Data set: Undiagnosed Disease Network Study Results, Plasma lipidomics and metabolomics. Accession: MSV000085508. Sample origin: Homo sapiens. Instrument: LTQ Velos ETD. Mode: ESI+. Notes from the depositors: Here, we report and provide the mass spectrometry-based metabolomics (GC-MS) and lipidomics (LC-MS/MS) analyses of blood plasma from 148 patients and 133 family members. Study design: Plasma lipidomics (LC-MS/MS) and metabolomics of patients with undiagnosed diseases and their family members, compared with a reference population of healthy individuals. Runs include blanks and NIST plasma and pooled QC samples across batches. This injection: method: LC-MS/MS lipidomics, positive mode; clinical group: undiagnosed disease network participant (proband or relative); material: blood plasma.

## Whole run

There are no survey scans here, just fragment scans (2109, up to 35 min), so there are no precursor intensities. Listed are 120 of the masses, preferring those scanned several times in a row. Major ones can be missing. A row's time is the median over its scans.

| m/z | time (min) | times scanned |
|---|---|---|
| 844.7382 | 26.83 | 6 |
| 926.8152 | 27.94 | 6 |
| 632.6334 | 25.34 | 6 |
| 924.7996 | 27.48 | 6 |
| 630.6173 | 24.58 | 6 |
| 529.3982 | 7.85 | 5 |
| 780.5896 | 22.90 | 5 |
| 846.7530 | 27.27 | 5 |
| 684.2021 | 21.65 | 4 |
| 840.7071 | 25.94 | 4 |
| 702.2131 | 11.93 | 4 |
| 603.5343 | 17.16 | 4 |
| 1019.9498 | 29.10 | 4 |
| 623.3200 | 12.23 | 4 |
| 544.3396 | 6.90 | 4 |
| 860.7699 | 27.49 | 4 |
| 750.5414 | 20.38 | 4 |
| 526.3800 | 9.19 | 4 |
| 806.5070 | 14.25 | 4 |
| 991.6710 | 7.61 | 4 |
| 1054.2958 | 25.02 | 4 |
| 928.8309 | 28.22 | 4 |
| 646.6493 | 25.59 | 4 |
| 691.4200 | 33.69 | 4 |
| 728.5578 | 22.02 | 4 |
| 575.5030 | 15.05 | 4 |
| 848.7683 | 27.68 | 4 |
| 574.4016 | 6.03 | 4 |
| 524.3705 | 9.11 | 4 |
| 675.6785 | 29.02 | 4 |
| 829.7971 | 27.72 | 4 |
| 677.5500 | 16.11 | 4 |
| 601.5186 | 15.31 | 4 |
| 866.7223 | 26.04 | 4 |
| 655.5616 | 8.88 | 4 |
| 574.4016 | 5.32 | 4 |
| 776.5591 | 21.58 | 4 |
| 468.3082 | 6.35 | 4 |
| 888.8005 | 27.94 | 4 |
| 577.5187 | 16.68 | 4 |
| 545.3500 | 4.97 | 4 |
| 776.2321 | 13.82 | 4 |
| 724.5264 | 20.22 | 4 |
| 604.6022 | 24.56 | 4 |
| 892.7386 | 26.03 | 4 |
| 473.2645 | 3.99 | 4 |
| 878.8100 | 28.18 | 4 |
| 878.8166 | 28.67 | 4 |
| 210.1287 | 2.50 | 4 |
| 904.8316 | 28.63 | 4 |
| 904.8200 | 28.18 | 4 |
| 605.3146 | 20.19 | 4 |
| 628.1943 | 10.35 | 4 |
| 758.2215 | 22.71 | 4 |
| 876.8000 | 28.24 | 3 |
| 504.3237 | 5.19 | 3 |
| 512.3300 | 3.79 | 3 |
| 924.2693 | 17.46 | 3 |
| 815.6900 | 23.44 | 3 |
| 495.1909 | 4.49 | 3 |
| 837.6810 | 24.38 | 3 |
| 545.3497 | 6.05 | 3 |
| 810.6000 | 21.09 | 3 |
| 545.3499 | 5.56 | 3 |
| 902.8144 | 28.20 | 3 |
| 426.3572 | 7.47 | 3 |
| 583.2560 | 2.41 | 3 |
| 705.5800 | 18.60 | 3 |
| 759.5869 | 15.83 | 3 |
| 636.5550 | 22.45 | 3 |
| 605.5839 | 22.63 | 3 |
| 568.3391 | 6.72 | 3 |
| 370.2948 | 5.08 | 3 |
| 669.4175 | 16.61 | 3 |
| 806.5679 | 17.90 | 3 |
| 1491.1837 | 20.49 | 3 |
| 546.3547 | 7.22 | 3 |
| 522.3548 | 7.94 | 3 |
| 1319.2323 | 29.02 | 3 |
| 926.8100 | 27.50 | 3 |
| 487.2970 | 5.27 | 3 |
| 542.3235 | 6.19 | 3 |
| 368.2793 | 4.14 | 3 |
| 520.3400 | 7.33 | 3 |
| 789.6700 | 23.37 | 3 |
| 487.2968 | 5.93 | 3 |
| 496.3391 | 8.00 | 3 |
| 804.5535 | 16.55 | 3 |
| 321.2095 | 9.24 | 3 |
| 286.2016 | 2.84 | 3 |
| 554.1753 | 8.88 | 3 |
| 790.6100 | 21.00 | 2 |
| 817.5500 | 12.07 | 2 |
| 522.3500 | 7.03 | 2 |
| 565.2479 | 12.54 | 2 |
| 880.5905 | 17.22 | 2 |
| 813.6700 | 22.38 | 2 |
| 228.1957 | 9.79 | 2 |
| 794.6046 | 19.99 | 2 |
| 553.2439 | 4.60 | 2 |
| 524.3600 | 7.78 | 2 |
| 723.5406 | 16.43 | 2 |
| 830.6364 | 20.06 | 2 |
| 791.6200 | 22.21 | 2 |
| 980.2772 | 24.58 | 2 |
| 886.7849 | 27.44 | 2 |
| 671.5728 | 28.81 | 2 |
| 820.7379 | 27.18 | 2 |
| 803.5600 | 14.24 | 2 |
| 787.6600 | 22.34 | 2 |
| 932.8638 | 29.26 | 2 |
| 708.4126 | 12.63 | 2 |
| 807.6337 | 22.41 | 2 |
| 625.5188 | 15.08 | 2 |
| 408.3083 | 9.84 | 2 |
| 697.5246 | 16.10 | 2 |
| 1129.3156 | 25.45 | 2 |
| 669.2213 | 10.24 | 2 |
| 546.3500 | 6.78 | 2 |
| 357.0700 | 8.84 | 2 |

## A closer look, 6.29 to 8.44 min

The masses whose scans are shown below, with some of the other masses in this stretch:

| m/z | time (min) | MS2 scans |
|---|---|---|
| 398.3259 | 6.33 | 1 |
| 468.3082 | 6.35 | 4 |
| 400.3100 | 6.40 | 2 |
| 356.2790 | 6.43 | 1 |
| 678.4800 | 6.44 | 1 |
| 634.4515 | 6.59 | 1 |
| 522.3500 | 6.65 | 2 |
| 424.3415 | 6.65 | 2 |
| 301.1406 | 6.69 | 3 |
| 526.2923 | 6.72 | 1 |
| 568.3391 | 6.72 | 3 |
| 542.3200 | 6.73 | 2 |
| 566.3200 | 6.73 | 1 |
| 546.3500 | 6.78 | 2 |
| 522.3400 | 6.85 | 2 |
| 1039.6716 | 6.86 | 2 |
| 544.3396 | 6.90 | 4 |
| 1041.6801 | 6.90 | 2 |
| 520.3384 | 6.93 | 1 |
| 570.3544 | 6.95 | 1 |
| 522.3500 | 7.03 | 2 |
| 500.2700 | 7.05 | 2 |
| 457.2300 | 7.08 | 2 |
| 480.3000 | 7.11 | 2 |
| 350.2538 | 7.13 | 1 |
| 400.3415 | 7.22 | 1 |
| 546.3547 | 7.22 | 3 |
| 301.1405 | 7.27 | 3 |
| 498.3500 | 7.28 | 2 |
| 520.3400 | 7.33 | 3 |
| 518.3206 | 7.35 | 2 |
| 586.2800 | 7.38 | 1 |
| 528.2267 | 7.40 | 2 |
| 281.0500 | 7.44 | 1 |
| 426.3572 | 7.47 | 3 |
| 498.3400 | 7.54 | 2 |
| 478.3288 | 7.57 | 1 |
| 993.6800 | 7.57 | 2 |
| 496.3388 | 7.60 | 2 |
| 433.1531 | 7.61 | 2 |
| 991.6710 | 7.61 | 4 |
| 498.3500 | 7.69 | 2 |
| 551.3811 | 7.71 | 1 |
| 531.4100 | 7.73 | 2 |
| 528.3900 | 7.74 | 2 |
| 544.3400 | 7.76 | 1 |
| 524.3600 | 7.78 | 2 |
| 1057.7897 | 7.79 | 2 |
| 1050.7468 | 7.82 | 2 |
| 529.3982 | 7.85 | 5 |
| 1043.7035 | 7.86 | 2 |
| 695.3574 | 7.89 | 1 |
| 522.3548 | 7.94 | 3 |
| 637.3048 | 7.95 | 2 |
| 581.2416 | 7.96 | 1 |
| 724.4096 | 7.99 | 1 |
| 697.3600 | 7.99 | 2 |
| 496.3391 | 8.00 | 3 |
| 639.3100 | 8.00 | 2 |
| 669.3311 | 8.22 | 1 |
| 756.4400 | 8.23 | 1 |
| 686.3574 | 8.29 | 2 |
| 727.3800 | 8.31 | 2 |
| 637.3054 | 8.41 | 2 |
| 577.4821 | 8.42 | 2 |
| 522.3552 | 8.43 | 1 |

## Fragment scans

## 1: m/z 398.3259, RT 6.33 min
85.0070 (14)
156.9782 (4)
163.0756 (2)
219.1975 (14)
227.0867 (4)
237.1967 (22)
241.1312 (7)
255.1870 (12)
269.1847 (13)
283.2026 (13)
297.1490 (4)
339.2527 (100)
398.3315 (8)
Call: Best ion formula, uncertain: C23H44NO4+. Confidence 0.75.
Assigned peaks: 219.1975: C15H25N+•; 339.2527: C20H35O4+ (loss of C3H9N); 398.3315: precursor

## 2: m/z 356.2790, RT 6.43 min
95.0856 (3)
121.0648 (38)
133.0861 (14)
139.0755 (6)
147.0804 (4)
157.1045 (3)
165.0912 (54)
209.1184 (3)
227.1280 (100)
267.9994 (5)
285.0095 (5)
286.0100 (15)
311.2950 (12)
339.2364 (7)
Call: Tentatively CC(C)(C)CC(C)(C)c1ccc(OCCOCCOCCO)cc1 (C20H34O4, [M+NH4]+). Confidence 0.63. Class: Benzene and substituted derivatives.
Chance of each structure for C20H34O4 [M+NH4]+: 63% CC(C)(C)CC(C)(C)c1ccc(OCCOCCOCCO)cc1; 6% CCCCCC(C)(C)c1ccc(OCCOCCOCCO)cc1; 31% not listed
Assigned peaks: 121.0648: C8H9O+; 139.0755: C8H11O2+; 165.0912: C10H13O2+; 227.1280: C12H19O4+

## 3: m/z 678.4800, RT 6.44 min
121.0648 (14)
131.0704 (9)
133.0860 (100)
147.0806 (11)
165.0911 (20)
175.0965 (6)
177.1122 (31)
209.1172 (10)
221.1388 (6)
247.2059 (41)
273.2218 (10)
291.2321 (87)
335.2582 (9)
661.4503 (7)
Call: Tentatively CCCCCCCCCc1ccc(OCCOCCOCCOCCOCCOCCOCCOCCOCCOCCO)cc1 or a related isomer (C35H64O11, [M+NH4]+). Confidence 0.53. Class: Phenol ethers.
Chance of each structure for C35H64O11 [M+NH4]+: 34% CCCCCCCCCc1ccc(OCCOCCOCCOCCOCCOCCOCCOCCOCCOCCO)cc1; 6% CC(C)CC(C)CC(C)c1ccc(OCCOCCOCCOCCOCCOCCOCCOCCOCCOCCO)cc1; 6% CCC(C)CCC(CC)c1ccc(OCCOCCOCCOCCOCCOCCOCCOCCOCCOCCO)cc1; 4% CCCCCCC(C)(C)c1ccc(OCCOCCOCCOCCOCCOCCOCCOCCOCCOCCO)cc1; 3% CC(C)CCCCCCc1ccc(OCCOCCOCCOCCOCCOCCOCCOCCOCCOCCO)cc1; 47% not listed
Assigned peaks: 121.0648: C8H9O+; 131.0704: C6H11O3+; 133.0860: C6H13O3+; 147.0806: C10H11O+; 165.0911: C10H13O2+; 175.0965: C8H15O4+; 177.1122: C8H17O4+; 209.1172: C12H17O3+; 221.1388: C10H21O5+; 247.2059: C17H27O+; 273.2218: C19H29O+; 291.2321: C19H31O2+; 335.2582: C21H35O3+

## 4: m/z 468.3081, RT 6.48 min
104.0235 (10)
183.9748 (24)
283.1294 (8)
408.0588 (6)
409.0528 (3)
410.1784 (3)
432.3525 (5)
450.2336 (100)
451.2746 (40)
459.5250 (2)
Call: Ion formula C22H47NO7P+; adduct and structure open. A better scan would help confirm this. Much of the strong signal is not assigned to this ion.

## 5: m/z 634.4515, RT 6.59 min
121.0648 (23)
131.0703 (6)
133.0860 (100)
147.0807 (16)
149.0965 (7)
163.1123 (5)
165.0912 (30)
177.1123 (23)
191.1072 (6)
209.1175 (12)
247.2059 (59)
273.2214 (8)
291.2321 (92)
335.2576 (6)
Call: Tentatively Nonoxynol-9, CCCCCCCCCc1ccc(OCCOCCOCCOCCOCCOCCOCCOCCOCCO)cc1 (C33H60O10, [M+NH4]+). Confidence 0.52. Class: Phenol ethers.
Chance of each structure for C33H60O10 [M+NH4]+: 52% Nonoxynol-9, CCCCCCCCCc1ccc(OCCOCCOCCOCCOCCOCCOCCOCCOCCO)cc1; 7% CCC(C)CCC(CC)c1ccc(OCCOCCOCCOCCOCCOCCOCCOCCOCCO)cc1; 6% CCC(C)CC(C)(CC)c1ccc(OCCOCCOCCOCCOCCOCCOCCOCCOCCO)cc1; 5% CCCCCCC(C)(C)c1ccc(OCCOCCOCCOCCOCCOCCOCCOCCOCCO)cc1; 30% not listed
Assigned peaks: 121.0648: C8H9O+; 131.0703: C6H11O3+; 133.0860: C6H13O3+; 147.0807: C10H11O+; 149.0965: C10H13O+; 163.1123: C11H15O+; 165.0912: C10H13O2+; 177.1123: C8H17O4+; 191.1072: C12H15O2+; 209.1175: C12H17O3+; 247.2059: C17H27O+; 273.2214: C19H29O+; 291.2321: C19H31O2+; 335.2576: C21H35O3+

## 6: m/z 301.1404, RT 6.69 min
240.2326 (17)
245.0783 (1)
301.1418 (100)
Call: Ion formula C16H22NaO4+; adduct and structure open. Another ion of the same compound would help confirm this.

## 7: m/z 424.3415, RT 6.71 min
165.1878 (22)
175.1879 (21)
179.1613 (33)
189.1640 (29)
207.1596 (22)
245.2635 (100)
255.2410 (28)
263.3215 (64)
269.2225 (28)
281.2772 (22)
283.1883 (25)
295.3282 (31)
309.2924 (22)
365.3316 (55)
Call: Best ion formula, uncertain: C25H46NO4+. Much of the strong signal is not assigned to this ion.

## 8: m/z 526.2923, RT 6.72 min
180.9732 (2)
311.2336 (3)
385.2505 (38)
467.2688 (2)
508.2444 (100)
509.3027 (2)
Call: Best ion formula, uncertain: C30H36N7O2+. A better scan would help confirm this. Much of the strong signal is not assigned to this ion.

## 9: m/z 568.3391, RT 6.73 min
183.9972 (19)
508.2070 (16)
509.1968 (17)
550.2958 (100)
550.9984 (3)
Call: Ion formula C30H51NO7P+; adduct and structure open. A better scan would help confirm this. Much of the strong signal is not assigned to this ion.

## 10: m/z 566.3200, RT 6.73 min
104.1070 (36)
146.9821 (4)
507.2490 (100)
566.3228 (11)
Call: Probably LPC 20:4, C28H50NO7P, as [M+Na]+. Confidence 0.89.
Assigned peaks: 104.1070: C5H14NO+; 146.9821: C2H5NaO4P+; 507.2490: C25H41NaO7P+ (loss of C3H9N); 566.3228: precursor

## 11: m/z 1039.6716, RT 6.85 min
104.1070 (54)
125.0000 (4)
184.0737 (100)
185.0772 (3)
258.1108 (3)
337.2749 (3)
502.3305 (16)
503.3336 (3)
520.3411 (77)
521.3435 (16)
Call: Best ion formula, uncertain: C52H101N2O14P2+. Confidence 0.84. Class: Glycerophospholipids.
Assigned peaks: 104.1070: C5H14NO+; 184.0737: C5H15NO4P+

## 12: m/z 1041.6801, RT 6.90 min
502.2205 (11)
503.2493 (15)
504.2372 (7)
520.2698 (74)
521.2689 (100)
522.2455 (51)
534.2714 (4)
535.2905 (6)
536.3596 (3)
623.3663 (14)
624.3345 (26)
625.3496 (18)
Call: Best ion formula, uncertain: C52H101N2O14P2+. What was isolated is the M+2 isotope of that ion.

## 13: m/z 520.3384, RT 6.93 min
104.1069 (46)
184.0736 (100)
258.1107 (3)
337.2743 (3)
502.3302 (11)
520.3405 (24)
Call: Fragments are those of a lysophosphatidylcholine. Mass fits LPC 18:2, C26H50NO7P, as [M+H]+.
Assigned peaks: 104.1069: C5H14NO+; 184.0736: C5H15NO4P+; 502.3302: C26H49NO6P+ (loss of H2O); 520.3405: precursor

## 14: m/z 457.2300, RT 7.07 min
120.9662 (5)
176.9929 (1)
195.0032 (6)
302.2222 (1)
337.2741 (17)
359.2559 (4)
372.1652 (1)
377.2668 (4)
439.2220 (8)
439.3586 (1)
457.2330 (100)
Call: Ion formula C21H39NaO7P+; adduct and structure open. Confidence 1.00. Class: Glycerophospholipids.
Assigned peaks: 176.9929: C3H7NaO5P+; 195.0032: C3H9NaO6P+; 359.2559: C21H36NaO3+ (loss of H3PO4); 377.2668: C21H38NaO4+ (loss of HPO3); 439.2220: C21H37NaO6P+ (loss of H2O); 457.2330: precursor

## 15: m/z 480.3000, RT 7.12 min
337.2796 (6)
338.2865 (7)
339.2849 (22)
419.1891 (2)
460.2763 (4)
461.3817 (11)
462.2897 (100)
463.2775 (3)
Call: Best ion formula, uncertain: C23H45NO7P+. What was isolated is the M+2 isotope of that ion.

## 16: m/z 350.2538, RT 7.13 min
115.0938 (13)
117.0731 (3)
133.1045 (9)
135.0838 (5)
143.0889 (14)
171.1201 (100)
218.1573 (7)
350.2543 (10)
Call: Ranked ion formulas (unconfirmed): C18H40NOS2+, score 0.14.

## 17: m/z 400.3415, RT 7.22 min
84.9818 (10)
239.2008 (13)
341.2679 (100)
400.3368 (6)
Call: Ion formula C23H46NO4+; adduct and structure open. Confidence 1.00. Class: Fatty Acyls.
Assigned peaks: 239.2008: C15H27O2+; 341.2679: C20H37O4+ (loss of C3H9N)

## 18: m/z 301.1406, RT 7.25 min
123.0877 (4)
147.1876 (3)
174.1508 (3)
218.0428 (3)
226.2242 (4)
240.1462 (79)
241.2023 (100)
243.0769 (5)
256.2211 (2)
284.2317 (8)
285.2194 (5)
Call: Ion formula C16H22NaO4+; adduct and structure open. Another ion of the same compound would help confirm this.

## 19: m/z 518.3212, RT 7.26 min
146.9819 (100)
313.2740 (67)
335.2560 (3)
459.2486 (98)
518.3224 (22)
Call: A weak lead: LPC 16:0, C24H50NO7P, [M+Na]+. Confidence 0.64.
Assigned peaks: 146.9819: C2H5NaO4P+; 313.2740: C19H37O3+; 459.2486: C21H41NaO7P+ (loss of C3H9N); 518.3224: precursor

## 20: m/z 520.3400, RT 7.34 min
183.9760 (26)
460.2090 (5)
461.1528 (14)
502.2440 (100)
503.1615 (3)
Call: Ion formula C26H51NO7P+; adduct and structure open. A better scan would help confirm this. Much of the strong signal is not assigned to this ion.

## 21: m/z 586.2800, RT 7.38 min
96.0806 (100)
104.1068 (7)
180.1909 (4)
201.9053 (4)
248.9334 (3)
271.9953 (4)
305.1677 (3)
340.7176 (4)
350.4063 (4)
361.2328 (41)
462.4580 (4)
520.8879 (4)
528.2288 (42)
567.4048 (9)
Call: Fragments with one fitting formula: 104.1068 C5H14NO+, 96.0806 C6H10N+.

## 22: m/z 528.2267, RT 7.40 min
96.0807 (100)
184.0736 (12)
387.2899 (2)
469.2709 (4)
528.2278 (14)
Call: Fragments with one fitting formula: 96.0807 C6H10N+.

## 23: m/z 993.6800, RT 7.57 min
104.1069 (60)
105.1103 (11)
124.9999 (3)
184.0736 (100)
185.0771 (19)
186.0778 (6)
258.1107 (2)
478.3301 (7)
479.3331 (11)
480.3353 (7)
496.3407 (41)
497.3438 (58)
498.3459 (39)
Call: Best ion formula, uncertain: C48H101N2O14P2+. What was isolated is the M+2 isotope of that ion. Confidence 0.61.

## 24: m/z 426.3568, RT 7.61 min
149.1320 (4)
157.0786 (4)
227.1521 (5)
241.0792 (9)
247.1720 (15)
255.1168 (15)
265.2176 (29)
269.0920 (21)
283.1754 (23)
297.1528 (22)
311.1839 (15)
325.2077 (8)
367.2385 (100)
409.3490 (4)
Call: Best ion formula, uncertain: C25H48NO4+. A better scan would help confirm this. Much of the strong signal is not assigned to this ion.

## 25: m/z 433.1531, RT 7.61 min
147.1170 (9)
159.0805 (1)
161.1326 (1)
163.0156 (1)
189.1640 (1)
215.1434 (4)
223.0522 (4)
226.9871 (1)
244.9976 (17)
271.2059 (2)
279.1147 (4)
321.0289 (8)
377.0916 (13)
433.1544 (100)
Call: Losses from the precursor: C4H8 to 377.0916. Fragments with one fitting formula: 161.1326 C12H17+, 147.1170 C11H15+. Ranked ion formulas (unconfirmed): C24H27NaO4P+, score 0.29.

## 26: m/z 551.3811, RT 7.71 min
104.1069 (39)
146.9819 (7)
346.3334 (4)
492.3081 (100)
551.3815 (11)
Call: Losses from the precursor: C3H9N to 492.3081. Fragments with one fitting formula: 104.1069 C5H14NO+. Possible markers: 104.1069 (choline).

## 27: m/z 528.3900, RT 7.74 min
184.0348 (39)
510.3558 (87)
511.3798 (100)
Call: Best ion formula, uncertain: C29H54NO7+. A better scan would help confirm this. Much of the strong signal is not assigned to this ion.

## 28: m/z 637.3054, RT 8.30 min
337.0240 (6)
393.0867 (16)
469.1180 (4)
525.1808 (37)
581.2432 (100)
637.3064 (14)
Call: Level 4: C29H48O15 | [M+H]+.
Assigned peaks: 393.0867: C11H21O15+; 525.1808: C21H33O15+; 581.2432: C25H41O15+ (loss of C4H8); 637.3064: precursor

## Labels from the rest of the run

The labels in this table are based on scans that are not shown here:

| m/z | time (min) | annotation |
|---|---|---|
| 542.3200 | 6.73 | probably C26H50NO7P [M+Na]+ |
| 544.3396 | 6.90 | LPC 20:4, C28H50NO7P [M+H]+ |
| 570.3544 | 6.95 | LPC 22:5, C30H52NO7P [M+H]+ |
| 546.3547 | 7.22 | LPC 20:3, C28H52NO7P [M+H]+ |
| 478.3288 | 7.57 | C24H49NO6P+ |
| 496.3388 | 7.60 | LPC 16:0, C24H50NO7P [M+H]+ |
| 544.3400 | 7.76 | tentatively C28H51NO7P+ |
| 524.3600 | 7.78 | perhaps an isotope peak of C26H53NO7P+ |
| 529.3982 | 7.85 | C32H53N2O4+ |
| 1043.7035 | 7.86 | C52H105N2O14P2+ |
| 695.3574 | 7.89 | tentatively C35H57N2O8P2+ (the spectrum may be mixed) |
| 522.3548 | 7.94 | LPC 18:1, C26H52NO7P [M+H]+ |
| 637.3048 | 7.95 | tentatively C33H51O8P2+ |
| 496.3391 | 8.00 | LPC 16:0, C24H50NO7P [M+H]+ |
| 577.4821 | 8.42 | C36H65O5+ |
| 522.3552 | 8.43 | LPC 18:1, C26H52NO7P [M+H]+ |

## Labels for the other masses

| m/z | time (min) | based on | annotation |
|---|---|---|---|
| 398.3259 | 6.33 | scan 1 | tentatively C23H44NO4+ |
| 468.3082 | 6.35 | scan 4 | probably C22H47NO7P+ (the spectrum may be mixed) |
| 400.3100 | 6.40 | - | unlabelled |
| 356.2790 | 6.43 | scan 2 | tentatively CC(C)(C)CC(C)(C)c1ccc(OCCOCCOCCO)cc1, C20H34O4 [M+NH4]+, usually a lab contaminant |
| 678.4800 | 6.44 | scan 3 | tentatively CCCCCCCCCc1ccc(OCCOCCOCCOCCOCCOCCOCCOCCOCCOCCO)cc1 or an isomer, C35H64O11 [M+NH4]+, usually a lab contaminant |
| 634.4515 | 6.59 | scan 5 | tentatively Nonoxynol-9, C33H60O10 [M+NH4]+, usually a lab contaminant |
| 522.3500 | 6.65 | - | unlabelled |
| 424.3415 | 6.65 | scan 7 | tentatively C25H46NO4+ (the spectrum may be mixed) |
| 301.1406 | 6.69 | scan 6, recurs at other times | probably C16H22NaO4+ (perhaps background, or a peak's tail) |
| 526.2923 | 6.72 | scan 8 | tentatively C30H36N7O2+ (the spectrum may be mixed) |
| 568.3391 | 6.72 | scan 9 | probably C30H51NO7P+ (the spectrum may be mixed) |
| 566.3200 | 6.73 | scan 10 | likely LPC 20:4, C28H50NO7P [M+Na]+ |
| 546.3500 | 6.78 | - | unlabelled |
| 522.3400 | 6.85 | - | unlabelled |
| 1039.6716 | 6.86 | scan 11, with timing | probably [2M+H]+ of the molecule that gives 520.3384 (LPC 18:2) |
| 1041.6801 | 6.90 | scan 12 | perhaps an isotope peak of C52H101N2O14P2+ |
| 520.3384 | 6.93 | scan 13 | LPC 18:2, C26H50NO7P [M+H]+ |
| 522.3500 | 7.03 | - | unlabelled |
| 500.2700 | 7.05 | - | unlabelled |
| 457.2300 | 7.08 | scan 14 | C21H39NaO7P+ |
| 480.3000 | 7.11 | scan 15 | perhaps an isotope peak of C23H45NO7P+ |
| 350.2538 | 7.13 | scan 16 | unlabelled |
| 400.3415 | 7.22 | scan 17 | C23H46NO4+ |
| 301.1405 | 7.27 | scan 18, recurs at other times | probably C16H22NaO4+ (perhaps background, or a peak's tail) |
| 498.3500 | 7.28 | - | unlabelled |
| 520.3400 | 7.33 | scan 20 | probably C26H51NO7P+ (the spectrum may be mixed) |
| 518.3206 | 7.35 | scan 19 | tentatively LPC 16:0, C24H50NO7P [M+Na]+ |
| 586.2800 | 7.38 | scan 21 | unlabelled |
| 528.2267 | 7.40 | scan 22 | unlabelled |
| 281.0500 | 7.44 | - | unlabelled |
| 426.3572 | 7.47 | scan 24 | tentatively C25H48NO4+ (the spectrum may be mixed) |
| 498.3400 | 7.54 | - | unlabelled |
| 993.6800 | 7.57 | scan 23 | perhaps an isotope peak of C48H101N2O14P2+ |
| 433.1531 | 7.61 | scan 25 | unlabelled |
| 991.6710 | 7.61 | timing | probably [2M+H]+ of the molecule that gives 496.3388 (LPC 16:0) |
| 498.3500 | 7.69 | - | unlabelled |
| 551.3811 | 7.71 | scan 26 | unlabelled |
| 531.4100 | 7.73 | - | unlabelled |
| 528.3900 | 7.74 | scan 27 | tentatively C29H54NO7+ (the spectrum may be mixed) |
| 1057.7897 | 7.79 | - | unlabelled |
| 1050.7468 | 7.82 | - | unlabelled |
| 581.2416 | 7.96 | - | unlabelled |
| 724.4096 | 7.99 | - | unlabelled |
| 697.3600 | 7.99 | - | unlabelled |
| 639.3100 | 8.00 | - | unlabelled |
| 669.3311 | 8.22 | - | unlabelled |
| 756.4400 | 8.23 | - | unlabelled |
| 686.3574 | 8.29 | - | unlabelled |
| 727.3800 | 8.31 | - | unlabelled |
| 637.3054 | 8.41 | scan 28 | probably C29H48O15 [M+H]+ |

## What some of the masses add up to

- At 6.93 min, 2 masses probably come from one molecule, LPC 18:2 (C26H50NO7P): 520.3384 [M+H]+ and 1039.6716 [2M+H]+.
- At 7.60 min, 2 masses probably come from one molecule, LPC 16:0 (C24H50NO7P): 496.3388 [M+H]+ and 991.6710 [2M+H]+.